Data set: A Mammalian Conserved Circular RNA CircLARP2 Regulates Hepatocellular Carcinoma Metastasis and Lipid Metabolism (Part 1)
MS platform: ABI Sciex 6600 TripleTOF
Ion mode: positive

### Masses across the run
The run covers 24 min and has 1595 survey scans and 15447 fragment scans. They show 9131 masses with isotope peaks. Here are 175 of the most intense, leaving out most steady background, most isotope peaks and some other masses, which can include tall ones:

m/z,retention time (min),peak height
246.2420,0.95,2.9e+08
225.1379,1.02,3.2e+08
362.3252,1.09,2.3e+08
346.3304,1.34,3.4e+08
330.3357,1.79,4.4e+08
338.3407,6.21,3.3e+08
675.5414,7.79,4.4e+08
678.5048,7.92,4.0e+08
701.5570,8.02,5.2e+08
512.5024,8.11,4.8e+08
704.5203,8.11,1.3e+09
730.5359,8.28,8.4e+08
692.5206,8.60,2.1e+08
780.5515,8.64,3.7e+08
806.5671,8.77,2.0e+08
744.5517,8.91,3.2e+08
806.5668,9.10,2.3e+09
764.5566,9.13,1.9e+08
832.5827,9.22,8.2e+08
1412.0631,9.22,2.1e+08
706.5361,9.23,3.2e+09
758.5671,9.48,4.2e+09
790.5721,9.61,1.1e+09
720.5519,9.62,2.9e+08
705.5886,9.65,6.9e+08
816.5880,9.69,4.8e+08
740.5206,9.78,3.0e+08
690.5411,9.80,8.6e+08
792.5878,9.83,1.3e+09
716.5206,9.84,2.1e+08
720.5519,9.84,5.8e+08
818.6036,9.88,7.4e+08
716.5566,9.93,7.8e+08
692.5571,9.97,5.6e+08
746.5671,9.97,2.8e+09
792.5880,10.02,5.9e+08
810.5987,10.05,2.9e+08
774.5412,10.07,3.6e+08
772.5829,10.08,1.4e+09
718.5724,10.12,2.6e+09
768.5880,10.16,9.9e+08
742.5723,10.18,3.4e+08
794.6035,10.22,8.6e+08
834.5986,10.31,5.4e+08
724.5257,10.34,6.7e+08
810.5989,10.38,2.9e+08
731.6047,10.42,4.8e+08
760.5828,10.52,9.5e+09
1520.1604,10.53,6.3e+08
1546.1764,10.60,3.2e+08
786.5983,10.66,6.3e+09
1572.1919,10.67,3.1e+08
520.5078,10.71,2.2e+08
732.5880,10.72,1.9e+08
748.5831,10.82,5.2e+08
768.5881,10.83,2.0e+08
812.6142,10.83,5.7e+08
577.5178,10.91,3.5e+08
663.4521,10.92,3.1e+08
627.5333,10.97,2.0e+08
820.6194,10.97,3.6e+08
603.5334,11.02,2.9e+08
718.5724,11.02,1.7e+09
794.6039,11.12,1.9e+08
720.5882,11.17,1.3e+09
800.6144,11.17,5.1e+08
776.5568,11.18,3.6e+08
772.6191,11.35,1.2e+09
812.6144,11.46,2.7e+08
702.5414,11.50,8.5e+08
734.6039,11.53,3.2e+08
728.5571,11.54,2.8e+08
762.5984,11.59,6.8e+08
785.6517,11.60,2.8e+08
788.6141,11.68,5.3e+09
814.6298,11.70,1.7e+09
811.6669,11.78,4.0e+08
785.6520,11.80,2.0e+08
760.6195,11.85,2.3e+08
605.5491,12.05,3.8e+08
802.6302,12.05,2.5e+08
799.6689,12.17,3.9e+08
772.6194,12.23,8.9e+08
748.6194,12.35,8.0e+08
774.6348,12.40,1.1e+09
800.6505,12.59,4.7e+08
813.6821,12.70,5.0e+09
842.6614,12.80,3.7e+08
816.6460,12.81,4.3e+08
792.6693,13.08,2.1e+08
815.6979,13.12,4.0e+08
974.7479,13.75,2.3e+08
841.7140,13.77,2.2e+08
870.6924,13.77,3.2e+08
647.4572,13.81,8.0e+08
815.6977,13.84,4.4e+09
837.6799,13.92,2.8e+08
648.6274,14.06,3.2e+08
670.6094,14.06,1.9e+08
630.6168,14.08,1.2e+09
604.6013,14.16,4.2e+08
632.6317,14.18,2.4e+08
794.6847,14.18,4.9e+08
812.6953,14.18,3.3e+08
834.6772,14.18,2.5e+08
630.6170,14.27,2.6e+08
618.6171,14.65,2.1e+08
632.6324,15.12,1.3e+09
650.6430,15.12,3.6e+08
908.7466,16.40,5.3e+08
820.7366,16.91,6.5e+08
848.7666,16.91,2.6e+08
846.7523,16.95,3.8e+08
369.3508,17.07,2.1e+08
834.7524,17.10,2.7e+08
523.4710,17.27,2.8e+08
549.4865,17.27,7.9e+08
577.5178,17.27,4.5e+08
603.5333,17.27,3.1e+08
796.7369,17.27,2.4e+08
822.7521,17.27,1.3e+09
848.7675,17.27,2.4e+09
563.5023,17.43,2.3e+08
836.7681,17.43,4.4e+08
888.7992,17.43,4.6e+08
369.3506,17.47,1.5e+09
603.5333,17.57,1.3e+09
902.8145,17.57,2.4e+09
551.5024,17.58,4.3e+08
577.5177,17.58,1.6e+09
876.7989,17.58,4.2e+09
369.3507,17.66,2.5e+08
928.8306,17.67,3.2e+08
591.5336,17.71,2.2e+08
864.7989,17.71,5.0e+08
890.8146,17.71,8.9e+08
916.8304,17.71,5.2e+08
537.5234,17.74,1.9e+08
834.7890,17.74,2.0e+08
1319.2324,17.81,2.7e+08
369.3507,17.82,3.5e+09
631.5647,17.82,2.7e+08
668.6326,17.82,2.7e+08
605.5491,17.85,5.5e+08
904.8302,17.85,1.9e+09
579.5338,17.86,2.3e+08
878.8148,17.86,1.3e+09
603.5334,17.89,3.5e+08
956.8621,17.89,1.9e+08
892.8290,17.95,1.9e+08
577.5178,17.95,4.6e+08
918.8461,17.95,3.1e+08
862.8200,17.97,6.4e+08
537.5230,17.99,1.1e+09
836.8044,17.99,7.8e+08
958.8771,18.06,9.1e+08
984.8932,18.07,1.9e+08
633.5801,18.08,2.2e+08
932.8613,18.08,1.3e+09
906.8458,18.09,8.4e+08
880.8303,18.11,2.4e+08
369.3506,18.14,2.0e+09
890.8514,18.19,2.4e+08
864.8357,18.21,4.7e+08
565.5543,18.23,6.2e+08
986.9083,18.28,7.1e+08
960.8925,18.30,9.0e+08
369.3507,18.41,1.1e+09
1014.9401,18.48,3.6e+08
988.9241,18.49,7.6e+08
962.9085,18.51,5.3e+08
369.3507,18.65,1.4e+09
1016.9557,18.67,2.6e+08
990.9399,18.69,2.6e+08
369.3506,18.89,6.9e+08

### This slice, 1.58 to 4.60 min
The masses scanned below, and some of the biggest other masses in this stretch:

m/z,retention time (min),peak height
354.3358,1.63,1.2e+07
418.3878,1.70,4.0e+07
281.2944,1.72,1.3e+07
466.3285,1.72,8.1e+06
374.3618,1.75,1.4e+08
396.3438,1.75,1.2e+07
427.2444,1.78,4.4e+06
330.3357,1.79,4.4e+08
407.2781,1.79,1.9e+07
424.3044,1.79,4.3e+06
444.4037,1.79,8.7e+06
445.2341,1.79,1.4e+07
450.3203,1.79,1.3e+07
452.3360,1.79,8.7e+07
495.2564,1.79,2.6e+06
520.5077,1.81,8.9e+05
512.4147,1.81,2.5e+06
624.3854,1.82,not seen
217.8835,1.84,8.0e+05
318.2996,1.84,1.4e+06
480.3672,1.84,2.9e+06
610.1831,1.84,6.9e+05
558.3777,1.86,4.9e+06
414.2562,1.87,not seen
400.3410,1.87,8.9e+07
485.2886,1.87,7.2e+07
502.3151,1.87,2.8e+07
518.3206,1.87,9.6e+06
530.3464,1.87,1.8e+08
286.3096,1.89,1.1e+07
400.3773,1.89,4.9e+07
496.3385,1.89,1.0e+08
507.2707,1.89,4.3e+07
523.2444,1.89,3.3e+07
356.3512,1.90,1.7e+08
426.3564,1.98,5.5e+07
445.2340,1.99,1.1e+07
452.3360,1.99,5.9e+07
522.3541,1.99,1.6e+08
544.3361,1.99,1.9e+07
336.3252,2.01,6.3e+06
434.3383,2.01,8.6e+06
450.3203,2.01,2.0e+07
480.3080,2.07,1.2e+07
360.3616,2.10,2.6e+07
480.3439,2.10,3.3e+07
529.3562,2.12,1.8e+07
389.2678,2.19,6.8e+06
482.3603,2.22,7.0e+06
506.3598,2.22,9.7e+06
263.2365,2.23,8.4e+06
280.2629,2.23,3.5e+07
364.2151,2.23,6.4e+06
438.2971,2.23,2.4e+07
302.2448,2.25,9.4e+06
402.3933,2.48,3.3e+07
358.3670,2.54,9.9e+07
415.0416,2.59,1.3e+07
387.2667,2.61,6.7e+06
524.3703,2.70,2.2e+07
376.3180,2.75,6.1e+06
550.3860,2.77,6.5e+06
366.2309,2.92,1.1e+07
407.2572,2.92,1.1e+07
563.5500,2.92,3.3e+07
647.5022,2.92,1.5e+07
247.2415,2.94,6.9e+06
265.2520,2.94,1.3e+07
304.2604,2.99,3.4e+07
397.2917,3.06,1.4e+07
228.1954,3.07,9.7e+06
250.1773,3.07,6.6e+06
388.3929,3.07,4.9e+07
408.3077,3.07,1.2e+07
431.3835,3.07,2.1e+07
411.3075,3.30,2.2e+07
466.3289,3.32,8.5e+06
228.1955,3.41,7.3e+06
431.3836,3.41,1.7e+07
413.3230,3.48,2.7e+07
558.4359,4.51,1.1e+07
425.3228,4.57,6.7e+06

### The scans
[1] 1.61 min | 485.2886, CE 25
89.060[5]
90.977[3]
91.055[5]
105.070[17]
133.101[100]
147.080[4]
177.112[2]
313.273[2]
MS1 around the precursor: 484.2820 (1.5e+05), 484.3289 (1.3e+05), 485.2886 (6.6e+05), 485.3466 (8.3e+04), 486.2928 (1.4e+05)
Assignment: Level 3: C29H40O6 | [M+H]+ | CCCc1ccc(C2OC(C(O)CO)C3OC(c4ccc(CCC)cc4)OC(CCC)C3O2)cc1 or isomer.
Assigned peaks: 91.055 = C7H7+; 105.070 = C8H9+; 133.101 = C10H13+; 147.080 = C10H11O+

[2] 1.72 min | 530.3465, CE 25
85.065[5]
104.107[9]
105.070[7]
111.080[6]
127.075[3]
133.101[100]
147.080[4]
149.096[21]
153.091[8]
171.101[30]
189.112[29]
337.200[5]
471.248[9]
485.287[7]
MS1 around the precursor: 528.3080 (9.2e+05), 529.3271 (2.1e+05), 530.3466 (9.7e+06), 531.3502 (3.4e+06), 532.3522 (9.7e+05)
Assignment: The ion is C31H48NO6+. Confidence 0.97. Likely class: Benzene and substituted derivatives.
Assigned peaks: 85.065 = C5H9O+; 105.070 = C8H9+; 111.080 = C7H11O+; 133.101 = C10H13+; 147.080 = C10H11O+; 149.096 = C10H13O+; 153.091 = C9H13O2+; 171.101 = C9H15O3+; 189.112 = C9H17O4+; 337.200 = C19H29O5+

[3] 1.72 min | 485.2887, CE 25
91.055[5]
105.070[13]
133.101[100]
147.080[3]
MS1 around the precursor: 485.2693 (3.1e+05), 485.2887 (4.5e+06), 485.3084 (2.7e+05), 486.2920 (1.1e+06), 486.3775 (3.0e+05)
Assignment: Level 3: C29H40O6 | [M+H]+ | CCCc1ccc(C2OC(C(O)CO)C3OC(c4ccc(CCC)cc4)OC(CCC)C3O2)cc1 or isomer. Belongs to Benzenoids > Benzene and substituted derivatives.
Assigned peaks: 91.055 = C7H7+; 105.070 = C8H9+; 133.101 = C10H13+; 147.080 = C10H11O+

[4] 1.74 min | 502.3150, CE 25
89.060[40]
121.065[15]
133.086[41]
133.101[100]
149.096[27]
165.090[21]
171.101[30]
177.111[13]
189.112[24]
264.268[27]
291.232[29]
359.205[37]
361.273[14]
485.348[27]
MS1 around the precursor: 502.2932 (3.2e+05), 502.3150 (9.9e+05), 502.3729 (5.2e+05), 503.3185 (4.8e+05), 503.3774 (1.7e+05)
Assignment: Appears at about the same time as scan 1, and together they fit one molecule, C29H40O6, as [M+H]+ there and [M+NH4]+ here. So this ion is probably C29H44NO6+.
Assigned peaks: 121.065 = C8H9O+; 133.101 = C10H13+; 149.096 = C10H13O+; 165.090 = C10H13O2+; 171.101 = C9H15O3+; 189.112 = C9H17O4+; 264.268 = C18H34N+; 291.232 = C19H31O2+

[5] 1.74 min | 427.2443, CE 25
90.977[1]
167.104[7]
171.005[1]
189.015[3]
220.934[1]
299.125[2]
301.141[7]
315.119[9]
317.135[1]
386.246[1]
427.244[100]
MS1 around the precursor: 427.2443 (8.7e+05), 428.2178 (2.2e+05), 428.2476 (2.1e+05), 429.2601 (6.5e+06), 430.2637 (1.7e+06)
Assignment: C24H36NaO5+; most likely C24H36O5 as [M+Na]+. No structure assigned. Confidence 0.97.
Assigned peaks: 167.104 = C8H16NaO2+; 189.015 = C8H6NaO4+; 299.125 = C16H20NaO4+; 301.141 = C16H22NaO4+; 427.244 = C24H36NaO5+ (precursor)
Structure candidates for C24H36O5 [M+Na]+, most likely first: CCCCC(CC)COC(=O)c1ccccc1C(=O)OCC(CC)CCC(C)=O (in silico), p=0.08; 2-O-octanoyl 1-O-octyl benzene-1,2-dicarboxylate, CCCCCCCCOC(=O)c1ccccc1C(=O)OC(=O)CCCCCCC, p=0.05; not listed, p=0.87

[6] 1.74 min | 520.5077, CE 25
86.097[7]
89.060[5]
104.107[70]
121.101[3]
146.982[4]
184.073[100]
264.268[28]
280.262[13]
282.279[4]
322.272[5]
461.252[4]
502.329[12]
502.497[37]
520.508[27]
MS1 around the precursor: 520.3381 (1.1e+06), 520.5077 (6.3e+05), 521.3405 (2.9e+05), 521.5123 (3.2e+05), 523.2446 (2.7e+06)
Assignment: By mass alone: 104.107 C5H14NO+, 86.097 C5H12N+. Formula: undetermined. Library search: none. The spectrum may be mixed.

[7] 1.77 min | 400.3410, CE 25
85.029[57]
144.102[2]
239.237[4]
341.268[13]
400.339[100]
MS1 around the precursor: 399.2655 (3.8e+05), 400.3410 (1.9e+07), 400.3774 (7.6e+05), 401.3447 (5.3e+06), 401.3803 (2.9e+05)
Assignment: Lipid: CAR 16:0 (C23H45NO4, [M+H]+). Branching and the place of the chain on the backbone are not determined.
Assigned peaks: 85.029 = C4H5O2+; 239.237 = C16H31O+; 341.268 = C20H37O4+ (loss of C3H9N); 400.339 = C23H46NO4+ (precursor)

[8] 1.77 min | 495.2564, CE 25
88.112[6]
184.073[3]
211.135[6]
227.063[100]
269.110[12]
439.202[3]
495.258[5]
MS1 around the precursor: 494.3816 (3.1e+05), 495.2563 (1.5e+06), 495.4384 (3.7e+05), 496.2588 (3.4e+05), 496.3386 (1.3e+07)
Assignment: By mass alone: 88.112 C5H14N+. Tentative formulas, best first: C20H40N4O8P+ 0.34. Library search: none.

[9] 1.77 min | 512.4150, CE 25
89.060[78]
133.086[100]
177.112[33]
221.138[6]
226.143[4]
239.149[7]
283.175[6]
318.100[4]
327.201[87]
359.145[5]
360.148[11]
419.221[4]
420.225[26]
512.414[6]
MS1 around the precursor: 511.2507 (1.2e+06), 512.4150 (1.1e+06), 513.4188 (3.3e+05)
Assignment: C26H58NO8+; most likely C26H54O8 as [M+NH4]+. No structure assigned. Confidence 0.92. Likely class: Organooxygen compounds.
Assigned peaks: 89.060 = C4H9O2+; 133.086 = C6H13O3+; 177.112 = C8H17O4+; 221.138 = C10H21O5+; 239.149 = C10H23O6+; 283.175 = C12H27O7+; 327.201 = C14H31O8+; 512.414 = C26H58NO8+ (precursor)
Structure candidates for C26H54O8 [M+NH4]+, most likely first: Dodecylheptaglycol, CCCCCCCCCCCCOCCOCCOCCOCCOCCOCCOCCO, p=0.28; CCCCCCCCCCC(C)OCCOCCOCCOCCOCCOCCOCCO (in silico), p=0.05; not listed, p=0.67

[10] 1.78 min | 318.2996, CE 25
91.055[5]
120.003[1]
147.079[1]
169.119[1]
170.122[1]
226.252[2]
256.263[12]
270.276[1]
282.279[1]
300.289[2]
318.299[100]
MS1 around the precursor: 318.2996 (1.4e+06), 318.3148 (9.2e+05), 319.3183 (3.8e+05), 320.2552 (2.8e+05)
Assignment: C18H40NO3+; most likely C18H39NO3 as [M+H]+. No structure assigned. Confidence 0.95.
Assigned peaks: 91.055 = C7H7+; 256.263 = C16H34NO+ (loss of C2H6O2); 282.279 = C18H36NO+ (loss of 2 H2O); 300.289 = C18H38NO2+ (loss of H2O); 318.299 = C18H40NO3+ (precursor)

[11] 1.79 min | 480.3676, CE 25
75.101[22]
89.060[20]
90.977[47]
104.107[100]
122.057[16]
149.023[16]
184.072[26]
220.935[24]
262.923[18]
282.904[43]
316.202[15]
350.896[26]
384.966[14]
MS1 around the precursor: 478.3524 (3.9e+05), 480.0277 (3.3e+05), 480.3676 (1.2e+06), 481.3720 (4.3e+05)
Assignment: Ion formula probably C28H50NO5+. This scan alone may not settle the call.

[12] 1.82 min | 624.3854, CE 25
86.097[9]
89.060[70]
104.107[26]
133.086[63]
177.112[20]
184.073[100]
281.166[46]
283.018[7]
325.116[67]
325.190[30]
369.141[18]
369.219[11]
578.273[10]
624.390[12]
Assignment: Ion formula probably C30H59NO10P+. The call may need more than this one scan. Confidence 0.74.
Assigned peaks: 86.097 = C5H12N+; 89.060 = C4H9O2+; 104.107 = C5H14NO+; 133.086 = C6H13O3+; 177.112 = C8H17O4+; 184.073 = C5H15NO4P+; 325.116 = C15H19NO7+•; 624.390 = C30H59NO10P+ (precursor)

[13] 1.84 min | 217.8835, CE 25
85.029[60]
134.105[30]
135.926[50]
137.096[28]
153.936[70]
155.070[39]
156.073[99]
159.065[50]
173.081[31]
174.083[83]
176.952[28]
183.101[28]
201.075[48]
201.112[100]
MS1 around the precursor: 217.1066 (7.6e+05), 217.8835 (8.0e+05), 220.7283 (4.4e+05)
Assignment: Formula: undetermined. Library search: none.

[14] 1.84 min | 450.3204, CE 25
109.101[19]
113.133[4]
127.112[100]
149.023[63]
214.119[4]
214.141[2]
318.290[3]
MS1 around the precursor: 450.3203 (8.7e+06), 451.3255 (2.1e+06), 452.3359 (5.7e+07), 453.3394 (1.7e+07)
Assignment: Ion formula probably C26H44NO5+. Confidence 0.82. Likely class: Benzene and substituted derivatives.
Assigned peaks: 109.101 = C8H13+; 113.133 = C8H17+; 127.112 = C8H15O+; 149.023 = C8H5O3+

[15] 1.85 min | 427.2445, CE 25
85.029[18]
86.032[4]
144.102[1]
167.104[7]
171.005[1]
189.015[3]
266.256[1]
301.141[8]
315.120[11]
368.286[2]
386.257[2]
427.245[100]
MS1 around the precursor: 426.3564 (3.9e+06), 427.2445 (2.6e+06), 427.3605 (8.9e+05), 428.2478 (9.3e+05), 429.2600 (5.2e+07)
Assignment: C24H36NaO5+; most likely C24H36O5 as [M+Na]+. No structure assigned. Confidence 0.93. Likely class: Benzene and substituted derivatives.
Assigned peaks: 85.029 = C4H5O2+; 167.104 = C8H16NaO2+; 189.015 = C8H6NaO4+; 301.141 = C16H22NaO4+; 315.120 = C16H20NaO5+; 427.245 = C24H36NaO5+ (precursor)
Structure candidates for C24H36O5 [M+Na]+, most likely first: 2-O-octanoyl 1-O-octyl benzene-1,2-dicarboxylate, CCCCCCCCOC(=O)c1ccccc1C(=O)OC(=O)CCCCCCC, p=0.35; CCCCC(CC)COC(=O)c1ccccc1C(=O)OCC(CC)CCC(C)=O (in silico), p=0.04; not listed, p=0.61

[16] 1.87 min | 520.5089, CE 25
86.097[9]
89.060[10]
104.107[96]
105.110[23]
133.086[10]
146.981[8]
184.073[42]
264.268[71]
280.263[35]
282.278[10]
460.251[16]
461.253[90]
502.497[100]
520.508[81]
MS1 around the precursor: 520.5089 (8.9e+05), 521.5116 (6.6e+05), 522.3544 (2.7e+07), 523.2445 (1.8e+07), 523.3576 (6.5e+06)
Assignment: Cer 18:1;O2/16:0, C34H67NO3, [M+H-H2O]+; ceramide by its class-specific fragments.
Assigned peaks: 264.268 = C18H34N+; 280.263 = C18H34NO+; 502.497 = C34H64NO+ (loss of H2O); 520.508 = C34H66NO2+ (precursor)

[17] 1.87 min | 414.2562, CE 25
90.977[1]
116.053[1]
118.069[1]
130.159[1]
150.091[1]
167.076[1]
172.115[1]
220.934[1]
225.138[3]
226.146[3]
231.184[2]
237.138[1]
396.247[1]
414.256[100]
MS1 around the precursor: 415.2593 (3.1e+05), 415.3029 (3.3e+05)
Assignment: Losses from the precursor: H2O to 396.247. By mass alone: 150.091 C9H12NO+, 130.159 C8H20N+. Formula: undetermined. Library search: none.

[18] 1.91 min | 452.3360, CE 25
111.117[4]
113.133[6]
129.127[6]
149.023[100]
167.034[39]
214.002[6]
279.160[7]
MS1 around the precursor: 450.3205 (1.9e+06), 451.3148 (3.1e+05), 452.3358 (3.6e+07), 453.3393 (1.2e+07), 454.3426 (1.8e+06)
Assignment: C26H46NO5+; most likely C26H42O5 as [M+NH4]+. No structure assigned. Confidence 0.97. Likely class: Benzene and substituted derivatives.
Assigned peaks: 113.133 = C8H17+; 129.127 = C8H17O+; 149.023 = C8H5O3+; 167.034 = C8H7O4+; 279.160 = C16H23O4+

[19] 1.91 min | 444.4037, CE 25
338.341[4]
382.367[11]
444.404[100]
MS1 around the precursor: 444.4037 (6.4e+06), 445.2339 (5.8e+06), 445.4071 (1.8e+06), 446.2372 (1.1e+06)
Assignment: The ion is C26H54NO4+. Confidence 0.99.
Assigned peaks: 382.367 = C24H48NO2+ (loss of C2H6O2); 444.404 = C26H54NO4+ (precursor)
Structure candidates for C26H53NO4 [M+H]+, most likely first: CCCCCCCCC=CCCCCCCCCN(CCOCCO)CCOCCO, p=0.17; not listed, p=0.83

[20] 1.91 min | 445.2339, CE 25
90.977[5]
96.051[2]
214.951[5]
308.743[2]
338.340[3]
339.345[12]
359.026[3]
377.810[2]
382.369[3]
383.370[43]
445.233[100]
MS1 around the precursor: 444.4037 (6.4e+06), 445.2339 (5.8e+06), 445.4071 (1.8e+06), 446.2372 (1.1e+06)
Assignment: Ion formula probably C24H38KO5+. Another ion of the same compound would help confirm this.

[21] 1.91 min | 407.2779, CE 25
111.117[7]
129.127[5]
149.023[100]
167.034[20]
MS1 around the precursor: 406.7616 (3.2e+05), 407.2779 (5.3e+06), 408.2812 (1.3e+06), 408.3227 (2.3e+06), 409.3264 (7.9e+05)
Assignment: Elutes with scan 20, and together they fit one molecule, C24H38O5, as [M+K]+ there and [M+H]+ here. So this ion is probably C24H39O5+.
Assigned peaks: 111.117 = C8H15+; 129.127 = C8H17O+; 149.023 = C8H5O3+; 167.034 = C8H7O4+
Structure candidates for C24H38O5 [M+H]+, most likely first: CCCCC(CC)COC(=O)c1ccccc1C(=O)OCC(CC)CC(O)CC, p=0.05; CCCCCCCCOC(=O)c1ccccc1C(=O)OCCCCCCCCO (in silico), p=0.05; not listed, p=0.90

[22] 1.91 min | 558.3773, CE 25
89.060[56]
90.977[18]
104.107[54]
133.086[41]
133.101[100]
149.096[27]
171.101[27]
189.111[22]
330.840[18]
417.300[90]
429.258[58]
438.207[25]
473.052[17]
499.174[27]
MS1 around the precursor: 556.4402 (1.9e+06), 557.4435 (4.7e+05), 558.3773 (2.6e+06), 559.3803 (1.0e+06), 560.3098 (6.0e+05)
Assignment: The ion is C33H52NO6+. Confidence 1.00.
Assigned peaks: 104.107 = C5H14NO+; 133.101 = C10H13+; 149.096 = C10H13O+; 171.101 = C9H15O3+; 417.300 = C26H41O4+

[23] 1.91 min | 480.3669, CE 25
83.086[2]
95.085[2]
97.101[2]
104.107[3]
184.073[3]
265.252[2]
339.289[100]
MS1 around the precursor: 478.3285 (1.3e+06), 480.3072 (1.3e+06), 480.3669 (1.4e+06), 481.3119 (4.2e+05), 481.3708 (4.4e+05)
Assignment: Ion formula probably C28H50NO5+. Confidence 0.84.
Assigned peaks: 339.289 = C21H39O3+

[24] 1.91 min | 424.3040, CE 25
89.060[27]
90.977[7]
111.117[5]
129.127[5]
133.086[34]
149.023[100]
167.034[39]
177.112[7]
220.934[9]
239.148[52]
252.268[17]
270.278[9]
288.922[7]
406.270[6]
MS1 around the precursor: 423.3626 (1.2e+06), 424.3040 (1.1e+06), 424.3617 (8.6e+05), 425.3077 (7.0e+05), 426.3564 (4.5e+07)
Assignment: Elutes with scan 21, and together they fit one molecule, C24H38O5, as [M+H]+ there and [M+NH4]+ here. From this scan alone: By mass alone: 149.023 C8H5O3+, 133.086 C6H13O3+, 111.117 C8H15+, 89.060 C4H9O2+. Formula: undetermined. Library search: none. The spectrum may be mixed.

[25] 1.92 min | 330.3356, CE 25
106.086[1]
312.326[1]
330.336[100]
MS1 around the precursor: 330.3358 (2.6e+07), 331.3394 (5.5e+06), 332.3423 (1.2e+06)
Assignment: The ion is C20H44NO2+. Confidence 1.00.
Assigned peaks: 312.326 = C20H42NO+ (loss of H2O); 330.336 = C20H44NO2+ (precursor)

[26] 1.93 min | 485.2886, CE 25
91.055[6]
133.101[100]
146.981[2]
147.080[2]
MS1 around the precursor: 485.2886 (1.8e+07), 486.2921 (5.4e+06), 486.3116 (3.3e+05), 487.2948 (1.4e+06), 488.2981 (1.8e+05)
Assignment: [M+H]+ of C29H40O6, probably CCCc1ccc(C2OC(C(O)CO)C3OC(c4ccc(CCC)cc4)OC(CCC)C3O2)cc1. Confidence 0.86. Likely class: Benzene and substituted derivatives.
Assigned peaks: 91.055 = C7H7+ benzyl/tropylium; 133.101 = C10H13+
Structure candidates for C29H40O6 [M+H]+, most likely first: CCCc1ccc(C2OC(C(O)CO)C3OC(c4ccc(CCC)cc4)OC(CCC)C3O2)cc1, p=0.86; not listed, p=0.14

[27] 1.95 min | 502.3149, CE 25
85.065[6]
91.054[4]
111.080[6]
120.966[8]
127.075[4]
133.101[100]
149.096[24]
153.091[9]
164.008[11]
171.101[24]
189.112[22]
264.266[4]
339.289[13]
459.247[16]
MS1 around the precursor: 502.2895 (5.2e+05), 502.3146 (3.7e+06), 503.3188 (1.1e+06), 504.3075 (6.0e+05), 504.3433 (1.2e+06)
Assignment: Comes out with scan 26, and together they fit one molecule, C29H40O6, as [M+H]+ there and [M+NH4]+ here. [M+NH4]+ of C29H40O6, probably CCCc1ccc(C2OC(C(O)CO)C3OC(c4ccc(CCC)cc4)OC(CCC)C3O2)cc1. Confidence 0.77. Likely class: Benzene and substituted derivatives.
Assigned peaks: 85.065 = C5H9O+; 111.080 = C7H11O+; 127.075 = C7H11O2+; 133.101 = C10H13+; 149.096 = C10H13O+; 153.091 = C9H13O2+; 171.101 = C9H15O3+; 189.112 = C9H17O4+; 339.289 = C21H39O3+
Structure candidates for C29H40O6 [M+NH4]+, most likely first: CCCc1ccc(C2OC(C(O)CO)C3OC(c4ccc(CCC)cc4)OC(CCC)C3O2)cc1, p=0.77; not listed, p=0.23

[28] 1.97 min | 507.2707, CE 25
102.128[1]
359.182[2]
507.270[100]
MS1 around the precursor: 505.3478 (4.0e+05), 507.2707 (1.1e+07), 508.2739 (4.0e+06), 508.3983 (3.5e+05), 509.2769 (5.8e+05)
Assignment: Comes out with scan 26, and the two masses fit one molecule, C29H40O6, as [M+H]+ there and [M+Na]+ here. [M+Na]+ of C29H40O6, probably CCCc1ccc(C2OC(C(O)CO)C3OC(c4ccc(CCC)cc4)OC(CCC)C3O2)cc1. Another ion of the same compound would help confirm this. Confidence 0.84.
Assigned peaks: 359.182 = C19H28NaO5+; 507.270 = C29H40NaO6+ (precursor)

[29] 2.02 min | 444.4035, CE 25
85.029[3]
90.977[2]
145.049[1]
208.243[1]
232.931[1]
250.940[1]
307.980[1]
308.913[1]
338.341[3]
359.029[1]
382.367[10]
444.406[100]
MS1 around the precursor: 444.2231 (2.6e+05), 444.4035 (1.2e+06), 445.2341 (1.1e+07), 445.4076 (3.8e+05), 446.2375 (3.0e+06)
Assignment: Ion formula probably C26H54NO4+.

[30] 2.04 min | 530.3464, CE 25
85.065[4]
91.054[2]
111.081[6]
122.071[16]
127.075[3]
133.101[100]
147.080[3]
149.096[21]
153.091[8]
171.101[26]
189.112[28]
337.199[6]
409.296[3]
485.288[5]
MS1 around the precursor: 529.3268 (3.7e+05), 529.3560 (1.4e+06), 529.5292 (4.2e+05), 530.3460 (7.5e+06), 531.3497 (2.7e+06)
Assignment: C31H48NO6+; most likely C31H44O6 as [M+NH4]+. No structure assigned. Confidence 0.85.
Assigned peaks: 85.065 = C5H9O+; 111.081 = C7H11O+; 133.101 = C10H13+; 149.096 = C10H13O+; 153.091 = C9H13O2+; 171.101 = C9H15O3+; 189.112 = C9H17O4+

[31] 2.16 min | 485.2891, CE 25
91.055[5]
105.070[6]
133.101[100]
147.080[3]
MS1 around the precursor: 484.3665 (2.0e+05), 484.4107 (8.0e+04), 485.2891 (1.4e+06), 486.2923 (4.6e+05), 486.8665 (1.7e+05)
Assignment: [M+H]+ of C29H40O6, probably CCCc1ccc(C2OC(C(O)CO)C3OC(c4ccc(CCC)cc4)OC(CCC)C3O2)cc1. Confidence 0.86. Likely class: Benzene and substituted derivatives.
Assigned peaks: 91.055 = C7H7+ benzyl/tropylium; 105.070 = C8H9+; 133.101 = C10H13+
Structure candidates for C29H40O6 [M+H]+, most likely first: CCCc1ccc(C2OC(C(O)CO)C3OC(c4ccc(CCC)cc4)OC(CCC)C3O2)cc1, p=0.86; not listed, p=0.14

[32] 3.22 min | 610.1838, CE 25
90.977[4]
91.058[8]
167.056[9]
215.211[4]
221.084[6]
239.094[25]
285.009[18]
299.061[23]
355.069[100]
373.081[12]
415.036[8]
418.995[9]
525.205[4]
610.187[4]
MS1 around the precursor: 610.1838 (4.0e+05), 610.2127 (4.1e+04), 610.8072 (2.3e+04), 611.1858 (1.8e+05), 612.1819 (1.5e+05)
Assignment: Reads as siloxane background ion. Confidence 0.95.

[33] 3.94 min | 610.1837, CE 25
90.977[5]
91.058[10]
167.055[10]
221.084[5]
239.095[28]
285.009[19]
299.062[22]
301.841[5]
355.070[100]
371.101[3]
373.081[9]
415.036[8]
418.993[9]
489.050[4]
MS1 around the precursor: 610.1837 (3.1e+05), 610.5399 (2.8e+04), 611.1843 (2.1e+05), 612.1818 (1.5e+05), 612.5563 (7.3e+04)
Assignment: Reads as siloxane background ion. Confidence 0.95.

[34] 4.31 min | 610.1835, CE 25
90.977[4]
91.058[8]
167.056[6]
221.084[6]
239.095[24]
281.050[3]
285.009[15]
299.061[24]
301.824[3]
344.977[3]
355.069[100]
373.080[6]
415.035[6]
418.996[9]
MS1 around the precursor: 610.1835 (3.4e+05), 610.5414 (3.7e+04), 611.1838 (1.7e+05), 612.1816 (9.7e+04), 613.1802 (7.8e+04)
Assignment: Reads as siloxane background ion. Confidence 0.95.

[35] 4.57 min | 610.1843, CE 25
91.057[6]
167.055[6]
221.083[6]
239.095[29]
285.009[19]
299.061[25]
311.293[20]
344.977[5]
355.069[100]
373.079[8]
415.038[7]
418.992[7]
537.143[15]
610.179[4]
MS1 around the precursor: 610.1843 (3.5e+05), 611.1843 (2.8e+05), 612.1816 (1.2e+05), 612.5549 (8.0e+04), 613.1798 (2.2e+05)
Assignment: Reads as siloxane background ion. Confidence 0.95.

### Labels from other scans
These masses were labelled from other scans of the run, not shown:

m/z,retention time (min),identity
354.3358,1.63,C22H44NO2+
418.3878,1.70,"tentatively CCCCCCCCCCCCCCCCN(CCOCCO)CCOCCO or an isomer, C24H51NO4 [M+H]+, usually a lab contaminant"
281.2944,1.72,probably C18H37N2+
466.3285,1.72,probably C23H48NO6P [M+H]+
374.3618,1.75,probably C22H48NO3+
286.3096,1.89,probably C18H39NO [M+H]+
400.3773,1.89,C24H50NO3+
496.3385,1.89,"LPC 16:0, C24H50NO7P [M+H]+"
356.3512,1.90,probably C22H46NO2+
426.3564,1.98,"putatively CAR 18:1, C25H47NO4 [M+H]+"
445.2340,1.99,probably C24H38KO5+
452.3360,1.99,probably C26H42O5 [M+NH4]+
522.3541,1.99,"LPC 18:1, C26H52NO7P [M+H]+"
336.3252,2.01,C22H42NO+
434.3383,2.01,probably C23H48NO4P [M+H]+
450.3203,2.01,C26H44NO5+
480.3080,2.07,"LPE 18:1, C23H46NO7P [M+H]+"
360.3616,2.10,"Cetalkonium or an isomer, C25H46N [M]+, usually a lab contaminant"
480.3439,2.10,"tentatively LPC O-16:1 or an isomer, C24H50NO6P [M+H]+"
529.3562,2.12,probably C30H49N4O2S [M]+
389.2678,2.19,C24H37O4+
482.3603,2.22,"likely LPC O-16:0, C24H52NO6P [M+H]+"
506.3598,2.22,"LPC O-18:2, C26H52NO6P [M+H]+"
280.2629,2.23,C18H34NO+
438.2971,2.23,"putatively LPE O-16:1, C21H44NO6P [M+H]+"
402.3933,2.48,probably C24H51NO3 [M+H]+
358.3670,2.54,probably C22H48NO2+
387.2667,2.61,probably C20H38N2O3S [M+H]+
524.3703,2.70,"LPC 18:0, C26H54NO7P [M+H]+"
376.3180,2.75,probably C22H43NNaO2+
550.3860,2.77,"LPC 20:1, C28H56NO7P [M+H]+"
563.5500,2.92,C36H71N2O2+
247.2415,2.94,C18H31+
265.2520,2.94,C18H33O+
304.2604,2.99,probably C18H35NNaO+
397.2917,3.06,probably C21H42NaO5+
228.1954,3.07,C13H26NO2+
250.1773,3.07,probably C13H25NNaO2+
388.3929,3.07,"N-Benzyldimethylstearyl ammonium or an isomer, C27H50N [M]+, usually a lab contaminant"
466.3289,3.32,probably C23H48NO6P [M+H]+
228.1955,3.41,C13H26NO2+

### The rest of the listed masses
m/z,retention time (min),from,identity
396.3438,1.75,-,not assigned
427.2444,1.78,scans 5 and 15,probably C24H36O5 [M+Na]+
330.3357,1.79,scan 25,C20H44NO2+
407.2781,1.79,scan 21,probably C24H38O5 [M+H]+
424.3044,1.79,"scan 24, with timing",probably [M+NH4]+ of the molecule that gives 407.2781 (C24H38O5)
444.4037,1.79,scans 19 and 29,C26H54NO4+
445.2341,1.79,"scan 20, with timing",probably [M+K]+ of the molecule that gives 407.2781 (C24H38O5)
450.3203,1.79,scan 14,tentatively C26H44NO5+
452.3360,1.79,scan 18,probably C26H42O5 [M+NH4]+
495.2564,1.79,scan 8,not assigned
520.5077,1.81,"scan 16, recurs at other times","Cer 18:1;O2/16:0, C34H67NO3 [M+H-H2O]+ (perhaps background, or a peak's tail)"
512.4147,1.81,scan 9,probably C26H54O8 [M+NH4]+
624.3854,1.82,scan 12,"tentatively C30H59NO10P+ (not in the survey scan, so doubtful)"
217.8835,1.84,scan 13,not assigned
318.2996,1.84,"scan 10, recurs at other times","probably C18H39NO3 [M+H]+ (perhaps background, or a peak's tail)"
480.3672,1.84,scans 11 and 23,tentatively C28H50NO5+
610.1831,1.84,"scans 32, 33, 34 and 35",probably a siloxane background ion
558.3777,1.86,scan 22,C33H52NO6+
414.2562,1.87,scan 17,not assigned
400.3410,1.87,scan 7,"CAR 16:0, C23H45NO4 [M+H]+"
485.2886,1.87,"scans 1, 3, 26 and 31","likely CCCc1ccc(C2OC(C(O)CO)C3OC(c4ccc(CCC)cc4)OC(CCC)C3O2)cc1, C29H40O6 [M+H]+"
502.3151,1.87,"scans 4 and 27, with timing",probably [M+NH4]+ of the molecule that gives 485.2886 (C29H40O6)
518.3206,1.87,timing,probably [M+Na]+ of the molecule that gives 496.3385 (LPC 16:0)
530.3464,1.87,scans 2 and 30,probably C31H44O6 [M+NH4]+
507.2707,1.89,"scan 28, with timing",probably [M+Na]+ of the molecule that gives 485.2886 (C29H40O6)
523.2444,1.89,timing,probably [M+K]+ of the molecule that gives 485.2886 (C29H40O6)
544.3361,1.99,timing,probably [M+Na]+ of the molecule that gives 522.3541 (LPC 18:1)
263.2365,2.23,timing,probably [M+H-NH3]+ of the molecule that gives 280.2629 (C18H33NO)
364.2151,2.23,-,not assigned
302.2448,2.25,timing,probably [M+Na]+ of the molecule that gives 280.2629 (C18H33NO)
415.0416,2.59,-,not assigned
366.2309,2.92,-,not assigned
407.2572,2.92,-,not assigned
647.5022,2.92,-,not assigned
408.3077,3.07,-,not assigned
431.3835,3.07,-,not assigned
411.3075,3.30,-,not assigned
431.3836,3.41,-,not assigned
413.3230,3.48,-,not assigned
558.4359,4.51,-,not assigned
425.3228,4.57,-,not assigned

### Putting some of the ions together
- At 1.79 min, 3 masses probably come from one molecule, C24H38O5: 407.2781 [M+H]+, 424.3044 [M+NH4]+ and 445.2341 [M+K]+.
- At 1.87 min, 4 masses probably come from one molecule, likely CCCc1ccc(C2OC(C(O)CO)C3OC(c4ccc(CCC)cc4)OC(CCC)C3O2)cc1 (C29H40O6): 485.2886 [M+H]+, 507.2707 [M+Na]+, 502.3151 [M+NH4]+ and 523.2444 [M+K]+.
- At 1.89 min, 2 masses probably come from one molecule, LPC 16:0 (C24H50NO7P): 496.3385 [M+H]+ and 518.3206 [M+Na]+.
- At 1.99 min, 2 masses probably come from one molecule, LPC 18:1 (C26H52NO7P): 522.3541 [M+H]+ and 544.3361 [M+Na]+.
- At 2.23 min, 3 masses probably come from one molecule, C18H33NO: 280.2629 [M+H]+, 302.2448 [M+Na]+ and 263.2365 [M+H-NH3]+.